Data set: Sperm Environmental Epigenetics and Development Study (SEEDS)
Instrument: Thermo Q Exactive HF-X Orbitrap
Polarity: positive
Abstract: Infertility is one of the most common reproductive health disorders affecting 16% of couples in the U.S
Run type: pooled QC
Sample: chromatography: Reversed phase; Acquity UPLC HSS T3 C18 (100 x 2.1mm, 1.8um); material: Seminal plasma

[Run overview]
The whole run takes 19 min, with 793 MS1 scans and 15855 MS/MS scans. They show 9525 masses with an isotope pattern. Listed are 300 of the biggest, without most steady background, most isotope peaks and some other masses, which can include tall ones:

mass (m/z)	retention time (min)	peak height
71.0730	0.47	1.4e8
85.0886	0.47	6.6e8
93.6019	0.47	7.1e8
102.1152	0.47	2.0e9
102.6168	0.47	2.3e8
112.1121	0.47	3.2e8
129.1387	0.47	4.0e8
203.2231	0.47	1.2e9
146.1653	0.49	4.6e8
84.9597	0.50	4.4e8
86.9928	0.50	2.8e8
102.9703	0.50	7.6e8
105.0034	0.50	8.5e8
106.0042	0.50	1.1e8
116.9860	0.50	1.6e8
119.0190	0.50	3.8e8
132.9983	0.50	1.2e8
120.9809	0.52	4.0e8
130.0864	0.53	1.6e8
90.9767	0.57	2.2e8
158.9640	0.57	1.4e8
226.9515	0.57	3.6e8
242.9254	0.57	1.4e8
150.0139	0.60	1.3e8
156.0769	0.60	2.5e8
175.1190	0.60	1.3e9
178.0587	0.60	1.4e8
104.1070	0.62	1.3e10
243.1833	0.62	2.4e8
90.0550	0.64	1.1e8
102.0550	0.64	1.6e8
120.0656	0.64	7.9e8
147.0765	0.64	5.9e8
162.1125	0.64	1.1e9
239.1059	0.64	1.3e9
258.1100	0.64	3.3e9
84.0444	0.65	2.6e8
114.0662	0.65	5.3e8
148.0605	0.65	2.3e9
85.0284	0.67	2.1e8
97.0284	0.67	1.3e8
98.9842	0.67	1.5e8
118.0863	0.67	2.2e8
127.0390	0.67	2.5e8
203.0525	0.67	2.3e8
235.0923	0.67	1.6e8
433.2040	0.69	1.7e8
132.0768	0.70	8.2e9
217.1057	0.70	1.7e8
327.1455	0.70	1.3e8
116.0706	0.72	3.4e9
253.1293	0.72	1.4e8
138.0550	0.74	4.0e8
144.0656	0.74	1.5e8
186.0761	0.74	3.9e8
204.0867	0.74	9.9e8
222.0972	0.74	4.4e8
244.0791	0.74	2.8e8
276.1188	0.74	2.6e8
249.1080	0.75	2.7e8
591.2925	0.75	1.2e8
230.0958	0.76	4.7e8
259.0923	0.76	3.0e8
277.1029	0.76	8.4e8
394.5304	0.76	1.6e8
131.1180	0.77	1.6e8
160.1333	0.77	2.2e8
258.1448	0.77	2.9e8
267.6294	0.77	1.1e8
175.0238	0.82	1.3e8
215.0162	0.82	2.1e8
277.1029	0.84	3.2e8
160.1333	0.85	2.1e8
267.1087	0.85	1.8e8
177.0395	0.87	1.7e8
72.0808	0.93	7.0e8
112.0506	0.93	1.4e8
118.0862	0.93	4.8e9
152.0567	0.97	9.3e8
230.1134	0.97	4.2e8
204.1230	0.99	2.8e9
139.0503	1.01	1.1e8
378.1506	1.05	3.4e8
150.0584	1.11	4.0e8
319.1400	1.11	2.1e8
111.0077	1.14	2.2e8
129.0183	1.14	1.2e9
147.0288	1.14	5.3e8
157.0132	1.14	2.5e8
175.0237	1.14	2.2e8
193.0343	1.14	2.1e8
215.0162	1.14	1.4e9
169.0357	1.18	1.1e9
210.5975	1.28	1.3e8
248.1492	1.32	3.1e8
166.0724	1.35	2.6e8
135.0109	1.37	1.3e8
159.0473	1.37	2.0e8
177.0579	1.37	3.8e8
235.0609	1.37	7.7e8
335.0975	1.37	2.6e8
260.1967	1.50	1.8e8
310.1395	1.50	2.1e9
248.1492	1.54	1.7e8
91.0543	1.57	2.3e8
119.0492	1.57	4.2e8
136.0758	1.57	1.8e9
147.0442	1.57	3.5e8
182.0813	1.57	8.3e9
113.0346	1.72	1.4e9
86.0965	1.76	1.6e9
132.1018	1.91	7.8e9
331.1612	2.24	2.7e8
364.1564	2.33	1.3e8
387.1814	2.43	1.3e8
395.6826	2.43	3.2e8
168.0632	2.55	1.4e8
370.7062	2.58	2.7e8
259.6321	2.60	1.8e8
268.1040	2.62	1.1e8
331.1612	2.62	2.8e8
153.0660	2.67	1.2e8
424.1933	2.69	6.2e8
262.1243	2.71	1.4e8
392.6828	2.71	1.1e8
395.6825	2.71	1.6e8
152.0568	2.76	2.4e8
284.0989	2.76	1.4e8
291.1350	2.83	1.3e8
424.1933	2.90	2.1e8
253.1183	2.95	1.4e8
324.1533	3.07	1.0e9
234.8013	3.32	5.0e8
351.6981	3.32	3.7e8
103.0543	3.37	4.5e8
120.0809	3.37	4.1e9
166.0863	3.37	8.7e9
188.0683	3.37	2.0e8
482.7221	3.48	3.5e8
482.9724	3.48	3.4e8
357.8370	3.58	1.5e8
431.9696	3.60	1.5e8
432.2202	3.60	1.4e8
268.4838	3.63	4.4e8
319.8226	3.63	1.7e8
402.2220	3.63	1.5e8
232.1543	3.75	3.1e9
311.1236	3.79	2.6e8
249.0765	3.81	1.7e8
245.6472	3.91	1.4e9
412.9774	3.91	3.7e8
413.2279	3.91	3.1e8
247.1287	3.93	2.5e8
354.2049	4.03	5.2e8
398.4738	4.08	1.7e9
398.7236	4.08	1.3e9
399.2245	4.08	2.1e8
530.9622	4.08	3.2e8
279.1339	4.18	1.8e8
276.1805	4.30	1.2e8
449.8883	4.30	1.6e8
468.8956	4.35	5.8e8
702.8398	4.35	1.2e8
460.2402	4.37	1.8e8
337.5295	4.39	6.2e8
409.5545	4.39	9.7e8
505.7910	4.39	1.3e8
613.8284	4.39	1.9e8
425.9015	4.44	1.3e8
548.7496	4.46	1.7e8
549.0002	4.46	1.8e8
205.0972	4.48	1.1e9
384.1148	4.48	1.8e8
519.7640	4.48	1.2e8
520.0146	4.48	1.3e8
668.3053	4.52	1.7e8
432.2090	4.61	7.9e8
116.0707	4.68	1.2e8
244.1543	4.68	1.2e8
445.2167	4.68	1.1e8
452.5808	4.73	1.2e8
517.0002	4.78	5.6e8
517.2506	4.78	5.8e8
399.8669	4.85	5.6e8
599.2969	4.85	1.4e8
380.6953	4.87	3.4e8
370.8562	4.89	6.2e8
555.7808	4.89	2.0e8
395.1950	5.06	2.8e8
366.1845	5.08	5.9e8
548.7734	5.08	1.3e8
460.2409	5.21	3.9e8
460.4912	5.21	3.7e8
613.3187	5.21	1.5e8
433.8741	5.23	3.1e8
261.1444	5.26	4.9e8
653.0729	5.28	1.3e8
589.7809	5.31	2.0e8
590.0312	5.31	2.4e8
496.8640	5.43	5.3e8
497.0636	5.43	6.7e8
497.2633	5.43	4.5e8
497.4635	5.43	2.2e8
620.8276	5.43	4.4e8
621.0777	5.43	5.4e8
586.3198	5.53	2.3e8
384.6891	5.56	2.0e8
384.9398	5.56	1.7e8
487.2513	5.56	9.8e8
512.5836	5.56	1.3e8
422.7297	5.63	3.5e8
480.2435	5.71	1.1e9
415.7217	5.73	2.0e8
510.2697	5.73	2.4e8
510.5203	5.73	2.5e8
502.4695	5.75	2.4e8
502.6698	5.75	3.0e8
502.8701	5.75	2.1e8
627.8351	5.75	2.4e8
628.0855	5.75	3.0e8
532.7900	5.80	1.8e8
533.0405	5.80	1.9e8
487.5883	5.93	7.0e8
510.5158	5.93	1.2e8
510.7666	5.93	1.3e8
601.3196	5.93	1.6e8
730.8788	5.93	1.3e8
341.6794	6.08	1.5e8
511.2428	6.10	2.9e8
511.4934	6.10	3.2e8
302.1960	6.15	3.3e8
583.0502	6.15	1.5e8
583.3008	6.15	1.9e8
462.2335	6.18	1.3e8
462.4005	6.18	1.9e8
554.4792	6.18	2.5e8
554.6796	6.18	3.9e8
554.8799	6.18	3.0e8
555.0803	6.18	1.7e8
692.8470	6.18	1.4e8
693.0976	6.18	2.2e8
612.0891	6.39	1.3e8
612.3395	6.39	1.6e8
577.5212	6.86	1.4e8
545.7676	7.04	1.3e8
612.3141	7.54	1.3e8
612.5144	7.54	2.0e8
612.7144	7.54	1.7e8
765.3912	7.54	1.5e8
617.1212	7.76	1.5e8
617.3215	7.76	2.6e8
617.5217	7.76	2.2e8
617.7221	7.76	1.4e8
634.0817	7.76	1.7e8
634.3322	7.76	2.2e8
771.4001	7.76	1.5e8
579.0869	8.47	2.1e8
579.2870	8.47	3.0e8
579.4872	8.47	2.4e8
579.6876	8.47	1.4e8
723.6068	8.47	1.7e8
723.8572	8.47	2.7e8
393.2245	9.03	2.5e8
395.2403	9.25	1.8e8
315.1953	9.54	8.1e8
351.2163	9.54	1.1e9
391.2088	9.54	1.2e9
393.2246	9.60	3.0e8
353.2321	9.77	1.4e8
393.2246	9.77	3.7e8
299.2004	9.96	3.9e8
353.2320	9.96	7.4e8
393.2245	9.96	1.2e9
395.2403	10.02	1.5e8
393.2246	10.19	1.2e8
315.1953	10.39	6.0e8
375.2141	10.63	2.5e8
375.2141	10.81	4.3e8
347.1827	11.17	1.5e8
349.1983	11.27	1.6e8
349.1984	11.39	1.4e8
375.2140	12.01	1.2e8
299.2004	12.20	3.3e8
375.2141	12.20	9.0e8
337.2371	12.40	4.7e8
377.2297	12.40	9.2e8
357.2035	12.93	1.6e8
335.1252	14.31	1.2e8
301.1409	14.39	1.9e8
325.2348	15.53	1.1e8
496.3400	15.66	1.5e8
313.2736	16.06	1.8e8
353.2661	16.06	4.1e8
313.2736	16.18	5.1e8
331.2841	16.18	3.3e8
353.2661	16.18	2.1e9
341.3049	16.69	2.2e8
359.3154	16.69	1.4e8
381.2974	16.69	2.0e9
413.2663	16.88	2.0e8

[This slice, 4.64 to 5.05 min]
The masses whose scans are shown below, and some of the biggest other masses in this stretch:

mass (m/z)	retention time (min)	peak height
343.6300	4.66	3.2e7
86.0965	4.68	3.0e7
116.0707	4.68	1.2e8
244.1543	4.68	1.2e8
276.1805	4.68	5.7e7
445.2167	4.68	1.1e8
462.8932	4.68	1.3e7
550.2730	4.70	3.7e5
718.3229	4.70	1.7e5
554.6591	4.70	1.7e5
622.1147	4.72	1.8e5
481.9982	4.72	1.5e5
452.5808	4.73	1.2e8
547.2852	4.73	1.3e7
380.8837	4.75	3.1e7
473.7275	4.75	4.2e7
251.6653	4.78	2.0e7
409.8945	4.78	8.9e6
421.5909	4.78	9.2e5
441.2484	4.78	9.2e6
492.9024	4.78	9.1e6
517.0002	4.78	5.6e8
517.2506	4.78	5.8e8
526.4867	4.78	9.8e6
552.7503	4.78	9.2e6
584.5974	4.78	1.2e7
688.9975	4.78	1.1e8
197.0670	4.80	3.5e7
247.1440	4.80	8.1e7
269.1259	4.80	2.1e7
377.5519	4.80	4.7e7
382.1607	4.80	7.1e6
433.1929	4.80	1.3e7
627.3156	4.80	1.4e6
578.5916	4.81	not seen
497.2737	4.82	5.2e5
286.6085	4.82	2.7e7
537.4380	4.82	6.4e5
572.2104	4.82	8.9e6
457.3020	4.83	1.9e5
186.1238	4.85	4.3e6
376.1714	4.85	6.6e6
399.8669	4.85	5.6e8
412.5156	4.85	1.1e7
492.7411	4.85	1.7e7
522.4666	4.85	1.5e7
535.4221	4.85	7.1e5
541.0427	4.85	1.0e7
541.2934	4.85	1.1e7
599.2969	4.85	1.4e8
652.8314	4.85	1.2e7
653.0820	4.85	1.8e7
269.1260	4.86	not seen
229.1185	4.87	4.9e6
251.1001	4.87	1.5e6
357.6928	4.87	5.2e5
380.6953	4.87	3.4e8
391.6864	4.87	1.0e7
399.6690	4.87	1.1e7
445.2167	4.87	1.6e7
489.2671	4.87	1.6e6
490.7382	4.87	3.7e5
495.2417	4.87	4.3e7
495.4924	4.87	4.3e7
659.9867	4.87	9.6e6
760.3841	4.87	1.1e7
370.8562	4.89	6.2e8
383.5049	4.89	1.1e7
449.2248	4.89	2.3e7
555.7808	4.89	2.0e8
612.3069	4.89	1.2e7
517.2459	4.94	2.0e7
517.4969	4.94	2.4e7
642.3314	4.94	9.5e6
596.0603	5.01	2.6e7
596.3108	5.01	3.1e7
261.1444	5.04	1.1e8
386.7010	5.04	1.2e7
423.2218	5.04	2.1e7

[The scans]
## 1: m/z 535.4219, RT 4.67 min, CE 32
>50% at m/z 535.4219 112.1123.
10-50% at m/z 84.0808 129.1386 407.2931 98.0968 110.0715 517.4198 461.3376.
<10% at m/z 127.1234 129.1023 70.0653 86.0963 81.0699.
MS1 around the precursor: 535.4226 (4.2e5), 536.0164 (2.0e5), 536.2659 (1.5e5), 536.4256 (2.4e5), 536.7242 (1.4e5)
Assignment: Best ion formula, uncertain: C30H55N4O4+. (p = 0.81).
Peaks: 535.4219: C30H55N4O4+ (precursor) | 461.3376: C27H45N2O4+ (loss of C3H10N2) | 129.1386: C7H17N2+ | 129.1023: C6H13N2O+ | 127.1234: C7H15N2+ | 112.1123: C7H14N+ | 110.0715: C5H8N3+ | 98.0968: C6H12N+ | 86.0963: C5H12N+ | 84.0808: C5H10N+ | 81.0699: C6H9+ | 70.0653: C4H8N+

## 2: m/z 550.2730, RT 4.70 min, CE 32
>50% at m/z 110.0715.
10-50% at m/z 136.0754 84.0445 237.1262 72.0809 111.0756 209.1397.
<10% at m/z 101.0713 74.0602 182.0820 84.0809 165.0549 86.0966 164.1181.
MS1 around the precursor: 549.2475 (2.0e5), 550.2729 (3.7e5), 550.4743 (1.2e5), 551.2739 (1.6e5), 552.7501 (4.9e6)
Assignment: Fragments with one fitting formula: 164.1181 C9H14N3+, 136.0754 C8H10NO+, 110.0715 C5H8N3+, 101.0713 C4H9N2O+, 86.0966 C5H12N+, 84.0809 C5H10N+, 84.0445 C4H6NO+, 74.0602 C3H8NO+, 72.0809 C4H10N+. Often a marker: 136.0754 (tyrosine immonium), 110.0715 (histidine immonium), 84.0445 (glutamate or glutamine fragment); isomers are possible. Tentative formulas, best first: C23H36N9O7+, score 0.09.

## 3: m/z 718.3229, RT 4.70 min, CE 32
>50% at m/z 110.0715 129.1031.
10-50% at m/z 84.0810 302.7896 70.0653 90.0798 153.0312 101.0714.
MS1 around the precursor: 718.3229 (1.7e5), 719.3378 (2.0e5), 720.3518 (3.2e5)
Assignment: Best ion formula, uncertain: C41H44N5O7+. (p = 0.51).
Peaks: 129.1031: C6H13N2O+ | 110.0715: C5H8N3+ | 101.0714: C4H9N2O+ | 84.0810: C5H10N+ | 70.0653: C4H8N+

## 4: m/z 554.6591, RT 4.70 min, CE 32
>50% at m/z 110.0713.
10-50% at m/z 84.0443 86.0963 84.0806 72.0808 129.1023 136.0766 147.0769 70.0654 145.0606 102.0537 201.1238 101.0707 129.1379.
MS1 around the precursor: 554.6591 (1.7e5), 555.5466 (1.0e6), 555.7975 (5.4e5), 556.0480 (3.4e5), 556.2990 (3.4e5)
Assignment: Fragments with one fitting formula: 147.0769 C5H11N2O3+, 145.0606 C5H9N2O3+, 129.1023 C6H13N2O+, 110.0713 C5H8N3+, 101.0707 C4H9N2O+, 86.0963 C5H12N+, 84.0806 C5H10N+, 84.0443 C4H6NO+, 72.0808 C4H10N+, 70.0654 C4H8N+. Often a marker: 110.0713 (histidine immonium), 86.0963 (leucine or isoleucine immonium), 84.0806 (lysine or pipecolate immonium); isomers are possible. The spectrum may be mixed.

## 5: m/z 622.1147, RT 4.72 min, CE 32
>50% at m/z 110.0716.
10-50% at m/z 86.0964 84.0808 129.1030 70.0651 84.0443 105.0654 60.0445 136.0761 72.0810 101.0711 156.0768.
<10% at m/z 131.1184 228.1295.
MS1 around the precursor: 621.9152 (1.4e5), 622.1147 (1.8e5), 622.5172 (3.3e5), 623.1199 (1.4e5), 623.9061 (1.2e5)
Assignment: Fragments with one fitting formula: 156.0768 C6H10N3O2+, 136.0761 C8H10NO+, 131.1184 C6H15N2O+, 110.0716 C5H8N3+, 105.0654 C3H9N2O2+, 101.0711 C4H9N2O+, 86.0964 C5H12N+, 84.0808 C5H10N+, 84.0443 C4H6NO+, 72.0810 C4H10N+, 70.0651 C4H8N+, 60.0445 C2H6NO+. Often a marker: 136.0761 (tyrosine immonium), 110.0716 (histidine immonium), 86.0964 (leucine or isoleucine immonium); isomers are possible. The spectrum may be mixed.

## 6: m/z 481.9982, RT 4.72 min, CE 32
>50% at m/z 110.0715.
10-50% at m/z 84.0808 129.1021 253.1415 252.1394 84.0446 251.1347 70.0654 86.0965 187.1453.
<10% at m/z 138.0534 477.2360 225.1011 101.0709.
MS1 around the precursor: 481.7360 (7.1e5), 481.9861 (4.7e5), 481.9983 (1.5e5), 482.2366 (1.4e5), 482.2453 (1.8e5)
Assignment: Fragments with one fitting formula: 129.1021 C6H13N2O+, 110.0715 C5H8N3+, 101.0709 C4H9N2O+, 86.0965 C5H12N+, 84.0808 C5H10N+, 84.0446 C4H6NO+, 70.0654 C4H8N+. Often a marker: 110.0715 (histidine immonium), 84.0808 (lysine or pipecolate immonium), 84.0446 (glutamate or glutamine fragment); isomers are possible. The spectrum may be mixed.

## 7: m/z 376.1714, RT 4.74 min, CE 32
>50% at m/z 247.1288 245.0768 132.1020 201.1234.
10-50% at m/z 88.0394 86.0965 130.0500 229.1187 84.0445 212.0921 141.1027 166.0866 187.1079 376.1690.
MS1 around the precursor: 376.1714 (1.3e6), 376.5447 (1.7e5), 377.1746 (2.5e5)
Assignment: Tentatively CC(C)CC(NC(=O)CCC(N)C(=O)O)C(=O)NC(CC(=O)O)C(=O)O or a related isomer (C15H25N3O8, [M+H]+). (p = 0.51). Class: Carboxylic acids and derivatives.
Peaks: 376.1690: C15H26N3O8+ (precursor) | 247.1288: C10H19N2O5+ | 245.0768: C9H13N2O6+ | 229.1187: C10H17N2O4+ | 212.0921: C10H14NO4+ | 201.1234: C9H17N2O3+ | 187.1079: C8H15N2O3+ | 166.0866: C9H12NO2+ | 141.1027: C7H13N2O+ | 132.1020: C6H14NO2+ | 130.0500: C5H8NO3+ | 88.0394: C3H6NO2+ | 86.0965: C5H12N+ | 84.0445: C4H6NO+

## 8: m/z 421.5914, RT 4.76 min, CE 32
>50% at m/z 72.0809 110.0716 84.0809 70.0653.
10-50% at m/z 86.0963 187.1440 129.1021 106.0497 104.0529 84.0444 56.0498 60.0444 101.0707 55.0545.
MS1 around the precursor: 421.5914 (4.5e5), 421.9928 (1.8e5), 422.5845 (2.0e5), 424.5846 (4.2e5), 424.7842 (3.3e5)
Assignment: Fragments with one fitting formula: 129.1021 C6H13N2O+, 110.0716 C5H8N3+, 106.0497 C3H8NO3+, 101.0707 C4H9N2O+, 86.0963 C5H12N+, 84.0809 C5H10N+, 84.0444 C4H6NO+, 72.0809 C4H10N+, 70.0653 C4H8N+, 60.0444 C2H6NO+, 56.0498 C3H6N+, 55.0545 C4H7+. Often a marker: 110.0716 (histidine immonium), 86.0963 (leucine or isoleucine immonium), 84.0809 (lysine or pipecolate immonium); isomers are possible.

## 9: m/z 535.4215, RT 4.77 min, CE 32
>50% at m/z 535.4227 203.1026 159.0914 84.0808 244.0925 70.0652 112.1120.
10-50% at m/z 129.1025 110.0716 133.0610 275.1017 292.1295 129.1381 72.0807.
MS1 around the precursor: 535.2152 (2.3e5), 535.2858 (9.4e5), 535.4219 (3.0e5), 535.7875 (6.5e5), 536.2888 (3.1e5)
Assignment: Best ion formula, uncertain: C30H55N4O4+. This scan alone may not settle the call. (p = 0.79) The spectrum may be mixed.
Peaks: 535.4227: C30H55N4O4+ (precursor) | 292.1295: C14H18N3O4+ | 203.1026: C8H15N2O4+ | 159.0914: C10H11N2+ | 133.0610: C4H9N2O3+ | 129.1381: C7H17N2+ | 129.1025: C6H13N2O+ | 112.1120: C7H14N+ | 110.0716: C5H8N3+ | 84.0808: C5H10N+ | 72.0807: C4H10N+ | 70.0652: C4H8N+

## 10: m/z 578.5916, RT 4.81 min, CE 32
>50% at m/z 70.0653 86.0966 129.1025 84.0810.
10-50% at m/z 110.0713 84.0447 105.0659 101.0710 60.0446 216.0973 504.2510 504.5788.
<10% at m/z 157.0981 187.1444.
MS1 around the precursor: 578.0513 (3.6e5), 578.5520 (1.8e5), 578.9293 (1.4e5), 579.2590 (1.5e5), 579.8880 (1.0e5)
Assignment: Fragments with one fitting formula: 129.1025 C6H13N2O+, 110.0713 C5H8N3+, 105.0659 C3H9N2O2+, 101.0710 C4H9N2O+, 86.0966 C5H12N+, 84.0810 C5H10N+, 84.0447 C4H6NO+, 70.0653 C4H8N+, 60.0446 C2H6NO+. Often a marker: 110.0713 (histidine immonium), 86.0966 (leucine or isoleucine immonium), 84.0810 (lysine or pipecolate immonium); isomers are possible.

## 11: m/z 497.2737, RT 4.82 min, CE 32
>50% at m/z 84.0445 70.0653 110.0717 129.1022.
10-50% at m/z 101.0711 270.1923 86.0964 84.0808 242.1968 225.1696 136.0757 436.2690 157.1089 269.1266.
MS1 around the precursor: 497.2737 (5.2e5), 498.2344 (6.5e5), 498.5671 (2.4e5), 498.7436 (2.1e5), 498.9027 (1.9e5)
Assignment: Fragments with one fitting formula: 157.1089 C6H13N4O+, 136.0757 C8H10NO+, 129.1022 C6H13N2O+, 110.0717 C5H8N3+, 101.0711 C4H9N2O+, 86.0964 C5H12N+, 84.0808 C5H10N+, 84.0445 C4H6NO+, 70.0653 C4H8N+. Often a marker: 136.0757 (tyrosine immonium), 110.0717 (histidine immonium), 86.0964 (leucine or isoleucine immonium); isomers are possible. Tentative formulas, best first: C25H38N4NaO5+, score 0.18.

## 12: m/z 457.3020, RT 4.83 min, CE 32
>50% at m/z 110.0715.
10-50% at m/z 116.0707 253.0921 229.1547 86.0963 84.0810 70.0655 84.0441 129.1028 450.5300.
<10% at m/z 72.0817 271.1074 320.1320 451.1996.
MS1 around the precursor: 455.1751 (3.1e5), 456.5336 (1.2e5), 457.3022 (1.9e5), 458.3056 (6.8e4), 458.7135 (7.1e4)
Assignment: Best ion formula, uncertain: C22H41N4O6+. This scan alone may not settle the call. (p = 0.75).
Chance of each structure for C11H20N2O3 [2M+H]+: Leucylproline, CC(C)CC(N)C(=O)N1CCCC1C(=O)O 10% | H-Ile-Pro-OH, CCC(C)C(N)C(=O)N1CCCC1C(=O)O 3% | not listed 87%
Peaks: 229.1547: C11H21N2O3+ | 129.1028: C6H13N2O+ | 116.0707: C5H10NO2+ | 110.0715: C5H8N3+ | 86.0963: C5H12N+ | 84.0810: C5H10N+ | 84.0441: C4H6NO+ | 72.0817: C4H10N+ | 70.0655: C4H8N+

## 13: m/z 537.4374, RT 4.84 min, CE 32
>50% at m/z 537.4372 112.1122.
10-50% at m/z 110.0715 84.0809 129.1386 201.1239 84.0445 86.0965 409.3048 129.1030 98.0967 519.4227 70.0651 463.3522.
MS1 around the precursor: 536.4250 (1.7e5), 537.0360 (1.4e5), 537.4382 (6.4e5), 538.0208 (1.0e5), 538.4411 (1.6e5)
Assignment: Fragments with one fitting formula: 129.1386 C7H17N2+, 112.1122 C7H14N+, 110.0715 C5H8N3+, 98.0967 C6H12N+, 86.0965 C5H12N+, 84.0809 C5H10N+, 84.0445 C4H6NO+, 70.0651 C4H8N+. Often a marker: 110.0715 (histidine immonium), 86.0965 (leucine or isoleucine immonium), 84.0809 (lysine or pipecolate immonium); isomers are possible. Tentative formulas, best first: C30H57N4O4+, score 0.16.

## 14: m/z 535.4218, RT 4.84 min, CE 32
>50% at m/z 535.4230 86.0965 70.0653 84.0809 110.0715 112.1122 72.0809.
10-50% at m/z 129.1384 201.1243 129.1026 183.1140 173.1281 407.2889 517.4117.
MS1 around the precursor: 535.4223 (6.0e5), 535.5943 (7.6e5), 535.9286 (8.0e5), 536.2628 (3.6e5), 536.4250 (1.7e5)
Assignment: Best ion formula, uncertain: C30H55N4O4+. This scan alone may not settle the call. (p = 0.79) The spectrum may be mixed.
Peaks: 535.4230: C30H55N4O4+ (precursor) | 517.4117: C30H53N4O3+ (loss of H2O) | 201.1243: C9H17N2O3+ | 183.1140: C9H15N2O2+ | 173.1281: C8H17N2O2+ | 129.1384: C7H17N2+ | 129.1026: C6H13N2O+ | 112.1122: C7H14N+ | 110.0715: C5H8N3+ | 86.0965: C5H12N+ | 84.0809: C5H10N+ | 72.0809: C4H10N+ | 70.0653: C4H8N+

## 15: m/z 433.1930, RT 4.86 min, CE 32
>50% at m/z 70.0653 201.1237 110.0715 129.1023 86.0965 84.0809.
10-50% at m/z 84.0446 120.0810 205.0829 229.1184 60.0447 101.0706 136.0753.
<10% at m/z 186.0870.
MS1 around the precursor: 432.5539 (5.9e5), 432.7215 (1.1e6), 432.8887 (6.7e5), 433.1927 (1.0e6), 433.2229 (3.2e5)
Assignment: Likely formula C17H28N4O9 ([M+H]+, ion C17H29N4O9+). (p = 0.93) Class: Polypeptides. This scan alone may not settle the call. The spectrum may be mixed.
Peaks: 229.1184: C10H17N2O4+ | 205.0829: C7H13N2O5+ | 201.1237: C9H17N2O3+ | 186.0870: C7H12N3O3+ | 136.0753: C8H10NO+ | 129.1023: C6H13N2O+ | 120.0810: C8H10N+ | 110.0715: C5H8N3+ | 101.0706: C4H9N2O+ | 86.0965: C5H12N+ | 84.0809: C5H10N+ | 84.0446: C4H6NO+ | 70.0653: C4H8N+ | 60.0447: C2H6NO+

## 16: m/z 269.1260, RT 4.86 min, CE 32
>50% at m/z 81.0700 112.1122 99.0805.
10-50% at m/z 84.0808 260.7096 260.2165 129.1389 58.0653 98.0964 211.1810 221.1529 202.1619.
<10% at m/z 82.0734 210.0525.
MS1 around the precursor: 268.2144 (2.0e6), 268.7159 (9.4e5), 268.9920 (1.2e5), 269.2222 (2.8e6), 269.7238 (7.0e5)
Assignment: [M+Na]+ of C14H18N2O2, probably Hypaphorine, C[N+](C)(C)C(Cc1c[nH]c2ccccc12)C(=O)O. This scan alone may not settle the call. (p = 0.75).
Chance of each structure: Hypaphorine, C[N+](C)(C)C(Cc1c[nH]c2ccccc12)C(=O)O as [M+Na]+ 75% | 3-(1H-indol-3-yl)-2-(propylamino)propanoic acid, CCCNC(Cc1c[nH]c2ccccc12)C(=O)O as [M+Na]+ 5% | not listed 20%
Peaks: 210.0525: C11H9NNaO2+ (loss of C3H9N) | 112.1122: C7H14N+ | 99.0805: C6H11O+ | 98.0964: C6H12N+ | 84.0808: C5H10N+ | 81.0700: C6H9+ | 58.0653: C3H8N+

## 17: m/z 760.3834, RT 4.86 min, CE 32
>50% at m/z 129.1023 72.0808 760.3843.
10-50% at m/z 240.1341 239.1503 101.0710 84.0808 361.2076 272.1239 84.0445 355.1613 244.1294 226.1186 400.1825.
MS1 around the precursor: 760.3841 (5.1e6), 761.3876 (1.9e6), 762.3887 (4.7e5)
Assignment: Likely formula C31H53N9O13 ([M+H]+, ion C31H54N9O13+). (p = 0.97).
Chance of each structure for C31H53N9O13 [M+H]+: CC(C)C(NC(=O)C(CC(=O)O)NC(=O)C(CCCCN)NC(=O)C(CCC(N)=O)NC(=O)C(NC(=O)CNC(=O)C(N)CC(=O)O)C(C)C)C(=O)O (in silico) 11% | not listed 89%
Peaks: 760.3843: C31H54N9O13+ (precursor) | 361.2076: C15H29N4O6+ | 272.1239: C11H18N3O5+ | 244.1294: C10H18N3O4+ | 240.1341: C11H18N3O3+ | 239.1503: C11H19N4O2+ | 226.1186: C10H16N3O3+ | 129.1023: C6H13N2O+ | 101.0710: C4H9N2O+ | 84.0808: C5H10N+ | 84.0445: C4H6NO+ | 72.0808: C4H10N+

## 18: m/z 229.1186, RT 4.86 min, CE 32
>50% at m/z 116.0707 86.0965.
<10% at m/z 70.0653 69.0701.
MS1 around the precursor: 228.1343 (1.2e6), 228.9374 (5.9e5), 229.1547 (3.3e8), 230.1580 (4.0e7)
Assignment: Appears at about the same time as scan 7, whose fragments include this mass, so it may be a piece formed before the scan. From this scan alone: Best ion formula, uncertain: C10H17N2O4+. (p = 0.59) The spectrum may be mixed.
Peaks: 116.0707: C5H10NO2+ | 86.0965: C5H12N+ | 70.0653: C4H8N+

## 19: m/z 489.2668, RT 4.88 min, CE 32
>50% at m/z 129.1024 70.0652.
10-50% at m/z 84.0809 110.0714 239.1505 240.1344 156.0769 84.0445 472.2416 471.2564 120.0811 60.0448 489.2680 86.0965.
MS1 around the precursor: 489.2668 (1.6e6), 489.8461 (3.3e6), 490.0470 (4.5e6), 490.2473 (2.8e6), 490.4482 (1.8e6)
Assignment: Likely formula C20H36N6O8 ([M+H]+, ion C20H37N6O8+). (p = 0.99). Class: Carboxylic acids and derivatives.
Chance of each structure for C20H36N6O8 [M+H]+: CC(C)C(NC(=O)C(CC(=O)O)NC(=O)C(CCCCN)NC(=O)C(N)CCC(N)=O)C(=O)O (in silico) 18% | not listed 82%
Peaks: 489.2680: C20H37N6O8+ (precursor) | 472.2416: C20H34N5O8+ (loss of NH3) | 471.2564: C20H35N6O7+ (loss of H2O) | 240.1344: C11H18N3O3+ | 239.1505: C11H19N4O2+ | 156.0769: C6H10N3O2+ | 129.1024: C6H13N2O+ | 120.0811: C8H10N+ | 110.0714: C5H8N3+ | 86.0965: C5H12N+ | 84.0809: C5H10N+ | 84.0445: C4H6NO+ | 70.0652: C4H8N+ | 60.0448: C2H6NO+

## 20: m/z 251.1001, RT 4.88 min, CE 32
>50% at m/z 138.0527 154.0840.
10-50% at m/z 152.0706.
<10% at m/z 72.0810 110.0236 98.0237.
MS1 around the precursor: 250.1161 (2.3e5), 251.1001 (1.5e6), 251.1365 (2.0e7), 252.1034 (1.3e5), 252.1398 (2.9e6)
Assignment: Likely formula C10H16N2O4 ([M+Na]+, ion C10H16N2NaO4+). This scan alone may not settle the call. (p = 0.77) The spectrum may be mixed.
Peaks: 154.0840: C6H13NNaO2+ (loss of C4H3NO2) | 152.0706: C8H10NO2+ (loss of C2H6NNaO2) | 138.0527: C5H9NNaO2+ | 72.0810: C4H10N+

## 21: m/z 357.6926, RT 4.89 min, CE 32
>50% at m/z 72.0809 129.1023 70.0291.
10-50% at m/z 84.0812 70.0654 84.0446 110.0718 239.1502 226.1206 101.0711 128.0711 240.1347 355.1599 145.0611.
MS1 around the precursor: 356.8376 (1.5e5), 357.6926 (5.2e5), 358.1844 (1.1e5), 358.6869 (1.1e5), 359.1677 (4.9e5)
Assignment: Fragments with one fitting formula: 145.0611 C5H9N2O3+, 129.1023 C6H13N2O+, 128.0711 C6H10NO2+, 101.0711 C4H9N2O+, 84.0812 C5H10N+, 84.0446 C4H6NO+, 72.0809 C4H10N+, 70.0654 C4H8N+, 70.0291 C3H4NO+. Often a marker: 84.0812 (lysine or pipecolate immonium), 84.0446 (glutamate or glutamine fragment), 70.0654 (proline immonium); isomers are possible.

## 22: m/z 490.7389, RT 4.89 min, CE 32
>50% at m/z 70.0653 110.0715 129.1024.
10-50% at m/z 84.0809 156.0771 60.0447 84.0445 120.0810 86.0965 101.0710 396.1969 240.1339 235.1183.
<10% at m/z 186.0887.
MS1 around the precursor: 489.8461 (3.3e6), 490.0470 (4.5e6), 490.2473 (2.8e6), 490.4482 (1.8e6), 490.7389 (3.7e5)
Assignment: Fragments with one fitting formula: 156.0771 C6H10N3O2+, 129.1024 C6H13N2O+, 120.0810 C8H10N+, 110.0715 C5H8N3+, 101.0710 C4H9N2O+, 86.0965 C5H12N+, 84.0809 C5H10N+, 84.0445 C4H6NO+, 70.0653 C4H8N+, 60.0447 C2H6NO+. Often a marker: 120.0810 (phenylalanine immonium), 110.0715 (histidine immonium), 86.0965 (leucine or isoleucine immonium); isomers are possible. The spectrum may be mixed.

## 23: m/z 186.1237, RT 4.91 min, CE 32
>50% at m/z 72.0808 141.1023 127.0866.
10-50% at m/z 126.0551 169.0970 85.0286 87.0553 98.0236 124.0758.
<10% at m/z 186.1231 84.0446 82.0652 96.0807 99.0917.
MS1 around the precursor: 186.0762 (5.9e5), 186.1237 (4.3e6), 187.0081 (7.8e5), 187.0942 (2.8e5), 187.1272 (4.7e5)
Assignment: Best ion formula, uncertain: C8H16N3O2+. (p = 0.89). Class: Carboxylic acids and derivatives.
Peaks: 186.1231: C8H16N3O2+ (precursor) | 169.0970: C8H13N2O2+ (loss of NH3) | 141.1023: C7H13N2O+ (loss of CH3NO) | 127.0866: C6H11N2O+ (loss of C2H5NO) | 126.0551: C6H8NO2+ (loss of C2H8N2) | 124.0758: C7H10NO+ (loss of CH6N2O) | 99.0917: C5H11N2+ (loss of C3H5NO2) | 98.0236: C4H4NO2+ (loss of C4H12N2) | 96.0807: C6H10N+ (loss of C2H6N2O2) | 87.0553: C3H7N2O+ (loss of C5H9NO) | 85.0286: C4H5O2+ | 84.0446: C4H6NO+ | 82.0652: C5H8N+ | 72.0808: C4H10N+

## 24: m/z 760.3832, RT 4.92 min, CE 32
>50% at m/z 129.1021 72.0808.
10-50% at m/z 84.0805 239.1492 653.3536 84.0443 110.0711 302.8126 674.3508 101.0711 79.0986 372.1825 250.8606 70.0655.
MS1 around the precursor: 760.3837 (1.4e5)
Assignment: Likely formula C31H53N9O13 ([M+H]+, ion C31H54N9O13+). (p = 0.88). Class: Carboxylic acids and derivatives. This scan alone may not settle the call.
Peaks: 674.3508: C29H50N6O12+• | 372.1825: C22H22N5O+ | 239.1492: C10H23O6+ | 129.1021: C6H13N2O+ | 110.0711: C5H8N3+ | 101.0711: C4H9N2O+ | 84.0805: C5H10N+ | 84.0443: C4H6NO+ | 72.0808: C4H10N+ | 70.0655: C4H8N+

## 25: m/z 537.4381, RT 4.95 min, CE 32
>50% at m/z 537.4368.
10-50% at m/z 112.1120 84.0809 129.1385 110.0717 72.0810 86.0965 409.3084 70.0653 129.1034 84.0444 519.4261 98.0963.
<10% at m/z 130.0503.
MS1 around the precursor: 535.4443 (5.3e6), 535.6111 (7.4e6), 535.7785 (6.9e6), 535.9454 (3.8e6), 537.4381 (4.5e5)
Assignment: Fragments with one fitting formula: 130.0503 C5H8NO3+, 129.1385 C7H17N2+, 112.1120 C7H14N+, 110.0717 C5H8N3+, 98.0963 C6H12N+, 86.0965 C5H12N+, 84.0809 C5H10N+, 84.0444 C4H6NO+, 72.0810 C4H10N+, 70.0653 C4H8N+. Often a marker: 110.0717 (histidine immonium), 86.0965 (leucine or isoleucine immonium), 84.0809 (lysine or pipecolate immonium); isomers are possible. Tentative formulas, best first: C30H57N4O4+, score 0.15.

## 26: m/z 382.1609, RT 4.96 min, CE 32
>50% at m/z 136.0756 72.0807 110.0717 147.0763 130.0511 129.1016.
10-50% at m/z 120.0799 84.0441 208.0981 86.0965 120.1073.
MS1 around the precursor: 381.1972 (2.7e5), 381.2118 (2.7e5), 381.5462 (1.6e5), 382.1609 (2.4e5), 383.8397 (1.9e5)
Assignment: Best ion formula, uncertain: C17H24N3O7+. (p = 0.74).
Chance of each structure for C17H23N3O7 [M+H]+: Ala-Tyr-Glu, CC(N)C(=O)NC(Cc1ccc(O)cc1)C(=O)NC(CCC(=O)O)C(=O)O 5% | Tyr-Ala-Glu, CC(NC(=O)C(N)Cc1ccc(O)cc1)C(=O)NC(CCC(=O)O)C(=O)O 4% | Glu-Tyr-Ala, CC(NC(=O)C(Cc1ccc(O)cc1)NC(=O)C(N)CCC(=O)O)C(=O)O 4% | CC(O)C(=O)NC(Cc1ccc(O)cc1)C(=O)NC(CCC(N)=O)C(=O)O (in silico) 4% | not listed 83%
Peaks: 147.0763: C5H11N2O3+ | 136.0756: C8H10NO+ | 129.1016: C6H13N2O+ | 110.0717: C5H8N3+ | 86.0965: C5H12N+ | 84.0441: C4H6NO+ | 72.0807: C4H10N+

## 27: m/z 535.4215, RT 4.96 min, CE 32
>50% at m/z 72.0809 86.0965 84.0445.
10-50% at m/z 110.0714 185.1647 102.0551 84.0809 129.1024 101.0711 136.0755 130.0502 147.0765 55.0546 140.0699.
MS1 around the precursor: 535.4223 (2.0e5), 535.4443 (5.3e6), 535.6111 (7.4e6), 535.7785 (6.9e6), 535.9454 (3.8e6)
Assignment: Best ion formula, uncertain: C30H55N4O4+. This scan alone may not settle the call. (p = 0.78) The spectrum may be mixed.
Peaks: 185.1647: C10H21N2O+ | 147.0765: C5H11N2O3+ | 140.0699: C7H10NO2+ | 136.0755: C8H10NO+ | 130.0502: C5H8NO3+ | 129.1024: C6H13N2O+ | 110.0714: C5H8N3+ | 102.0551: C4H8NO2+ | 101.0711: C4H9N2O+ | 86.0965: C5H12N+ | 84.0809: C5H10N+ | 84.0445: C4H6NO+ | 72.0809: C4H10N+ | 55.0546: C4H7+

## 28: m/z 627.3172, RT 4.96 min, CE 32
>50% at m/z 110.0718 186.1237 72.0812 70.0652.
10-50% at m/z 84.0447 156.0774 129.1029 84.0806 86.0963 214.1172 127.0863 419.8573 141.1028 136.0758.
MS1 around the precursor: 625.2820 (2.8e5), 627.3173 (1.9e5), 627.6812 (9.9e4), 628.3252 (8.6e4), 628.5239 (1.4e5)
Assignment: Fragments with one fitting formula: 141.1028 C7H13N2O+, 136.0758 C8H10NO+, 129.1029 C6H13N2O+, 127.0863 C6H11N2O+, 110.0718 C5H8N3+, 86.0963 C5H12N+, 84.0806 C5H10N+, 84.0447 C4H6NO+, 72.0812 C4H10N+, 70.0652 C4H8N+. Often a marker: 136.0758 (tyrosine immonium), 110.0718 (histidine immonium), 86.0963 (leucine or isoleucine immonium); isomers are possible.

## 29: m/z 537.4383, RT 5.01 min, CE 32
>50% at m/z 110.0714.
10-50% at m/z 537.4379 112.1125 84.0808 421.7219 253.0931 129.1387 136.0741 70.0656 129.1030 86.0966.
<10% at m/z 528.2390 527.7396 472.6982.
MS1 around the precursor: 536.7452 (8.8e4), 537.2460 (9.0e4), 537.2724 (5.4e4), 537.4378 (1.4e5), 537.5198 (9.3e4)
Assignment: Fragments with one fitting formula: 129.1387 C7H17N2+, 112.1125 C7H14N+, 110.0714 C5H8N3+, 86.0966 C5H12N+, 84.0808 C5H10N+, 70.0656 C4H8N+. Often a marker: 110.0714 (histidine immonium), 84.0808 (lysine or pipecolate immonium); isomers are possible. The spectrum may be mixed.

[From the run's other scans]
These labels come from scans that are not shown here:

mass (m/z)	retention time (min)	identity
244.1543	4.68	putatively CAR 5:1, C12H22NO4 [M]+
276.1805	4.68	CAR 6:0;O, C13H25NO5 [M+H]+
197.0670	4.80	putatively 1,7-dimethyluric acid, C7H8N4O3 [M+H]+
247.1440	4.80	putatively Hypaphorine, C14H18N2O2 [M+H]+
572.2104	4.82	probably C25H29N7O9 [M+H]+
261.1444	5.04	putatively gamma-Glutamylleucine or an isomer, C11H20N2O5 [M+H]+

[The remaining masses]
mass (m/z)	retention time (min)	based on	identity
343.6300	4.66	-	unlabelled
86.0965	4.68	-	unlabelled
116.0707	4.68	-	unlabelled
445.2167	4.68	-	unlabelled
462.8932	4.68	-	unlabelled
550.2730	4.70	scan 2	unlabelled
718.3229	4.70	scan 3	tentatively C41H44N5O7+
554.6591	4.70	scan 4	unlabelled
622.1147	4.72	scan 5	unlabelled
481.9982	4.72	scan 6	unlabelled
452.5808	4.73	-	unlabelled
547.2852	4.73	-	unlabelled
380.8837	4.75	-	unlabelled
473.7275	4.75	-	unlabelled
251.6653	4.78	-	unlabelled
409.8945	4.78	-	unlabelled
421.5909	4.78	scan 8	unlabelled
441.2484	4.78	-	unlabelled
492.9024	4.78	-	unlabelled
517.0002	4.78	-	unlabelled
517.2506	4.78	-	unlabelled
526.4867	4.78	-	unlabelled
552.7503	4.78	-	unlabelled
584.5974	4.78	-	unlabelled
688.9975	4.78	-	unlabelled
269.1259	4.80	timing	probably [M+Na]+ of the molecule that gives 247.1440 (putatively Hypaphorine)
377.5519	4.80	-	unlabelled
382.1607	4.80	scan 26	tentatively C17H24N3O7+
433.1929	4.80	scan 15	probably C17H28N4O9 [M+H]+ (the spectrum may be mixed)
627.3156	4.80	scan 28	unlabelled
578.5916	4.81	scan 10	unlabelled
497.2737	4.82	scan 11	unlabelled
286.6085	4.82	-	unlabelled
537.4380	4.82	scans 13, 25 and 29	unlabelled
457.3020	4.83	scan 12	tentatively C22H41N4O6+
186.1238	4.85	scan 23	tentatively C8H16N3O2+
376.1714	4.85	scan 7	tentatively CC(C)CC(NC(=O)CCC(N)C(=O)O)C(=O)NC(CC(=O)O)C(=O)O or an isomer, C15H25N3O8 [M+H]+
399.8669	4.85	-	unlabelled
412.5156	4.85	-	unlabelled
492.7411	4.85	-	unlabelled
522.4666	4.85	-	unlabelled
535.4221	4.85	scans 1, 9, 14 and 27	tentatively C30H55N4O4+
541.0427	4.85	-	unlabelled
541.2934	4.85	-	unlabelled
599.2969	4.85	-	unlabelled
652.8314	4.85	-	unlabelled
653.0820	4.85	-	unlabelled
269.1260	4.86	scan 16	likely Hypaphorine, C14H18N2O2 [M+Na]+ (not in the survey scan, so doubtful)
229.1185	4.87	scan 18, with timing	C10H17N2O4+, probably an in-source fragment of the molecule that gives 376.1714 (C15H25N3O8)
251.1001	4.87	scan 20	probably C10H16N2O4 [M+Na]+ (the spectrum may be mixed)
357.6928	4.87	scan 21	unlabelled
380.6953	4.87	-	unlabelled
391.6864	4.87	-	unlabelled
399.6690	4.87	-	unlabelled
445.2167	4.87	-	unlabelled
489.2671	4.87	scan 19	probably C20H36N6O8 [M+H]+
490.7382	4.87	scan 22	unlabelled
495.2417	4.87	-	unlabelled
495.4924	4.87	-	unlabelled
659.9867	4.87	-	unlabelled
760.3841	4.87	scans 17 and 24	probably C31H53N9O13 [M+H]+
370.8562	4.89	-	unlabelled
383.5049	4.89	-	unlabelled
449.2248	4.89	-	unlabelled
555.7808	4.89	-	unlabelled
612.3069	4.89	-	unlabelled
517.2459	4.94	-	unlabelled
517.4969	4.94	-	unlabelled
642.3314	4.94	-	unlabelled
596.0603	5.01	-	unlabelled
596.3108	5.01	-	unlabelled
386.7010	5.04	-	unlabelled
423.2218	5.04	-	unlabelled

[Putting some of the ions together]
- At 4.80 min, 2 masses probably come from one molecule, putatively Hypaphorine (C14H18N2O2): 247.1440 [M+H]+ and 269.1259 [M+Na]+.
- At 4.85 min, 2 masses probably come from one molecule, tentatively CC(C)CC(NC(=O)CCC(N)C(=O)O)C(=O)NC(CC(=O)O)C(=O)O or an isomer (C15H25N3O8): 376.1714 [M+H]+ and 229.1185 fragment.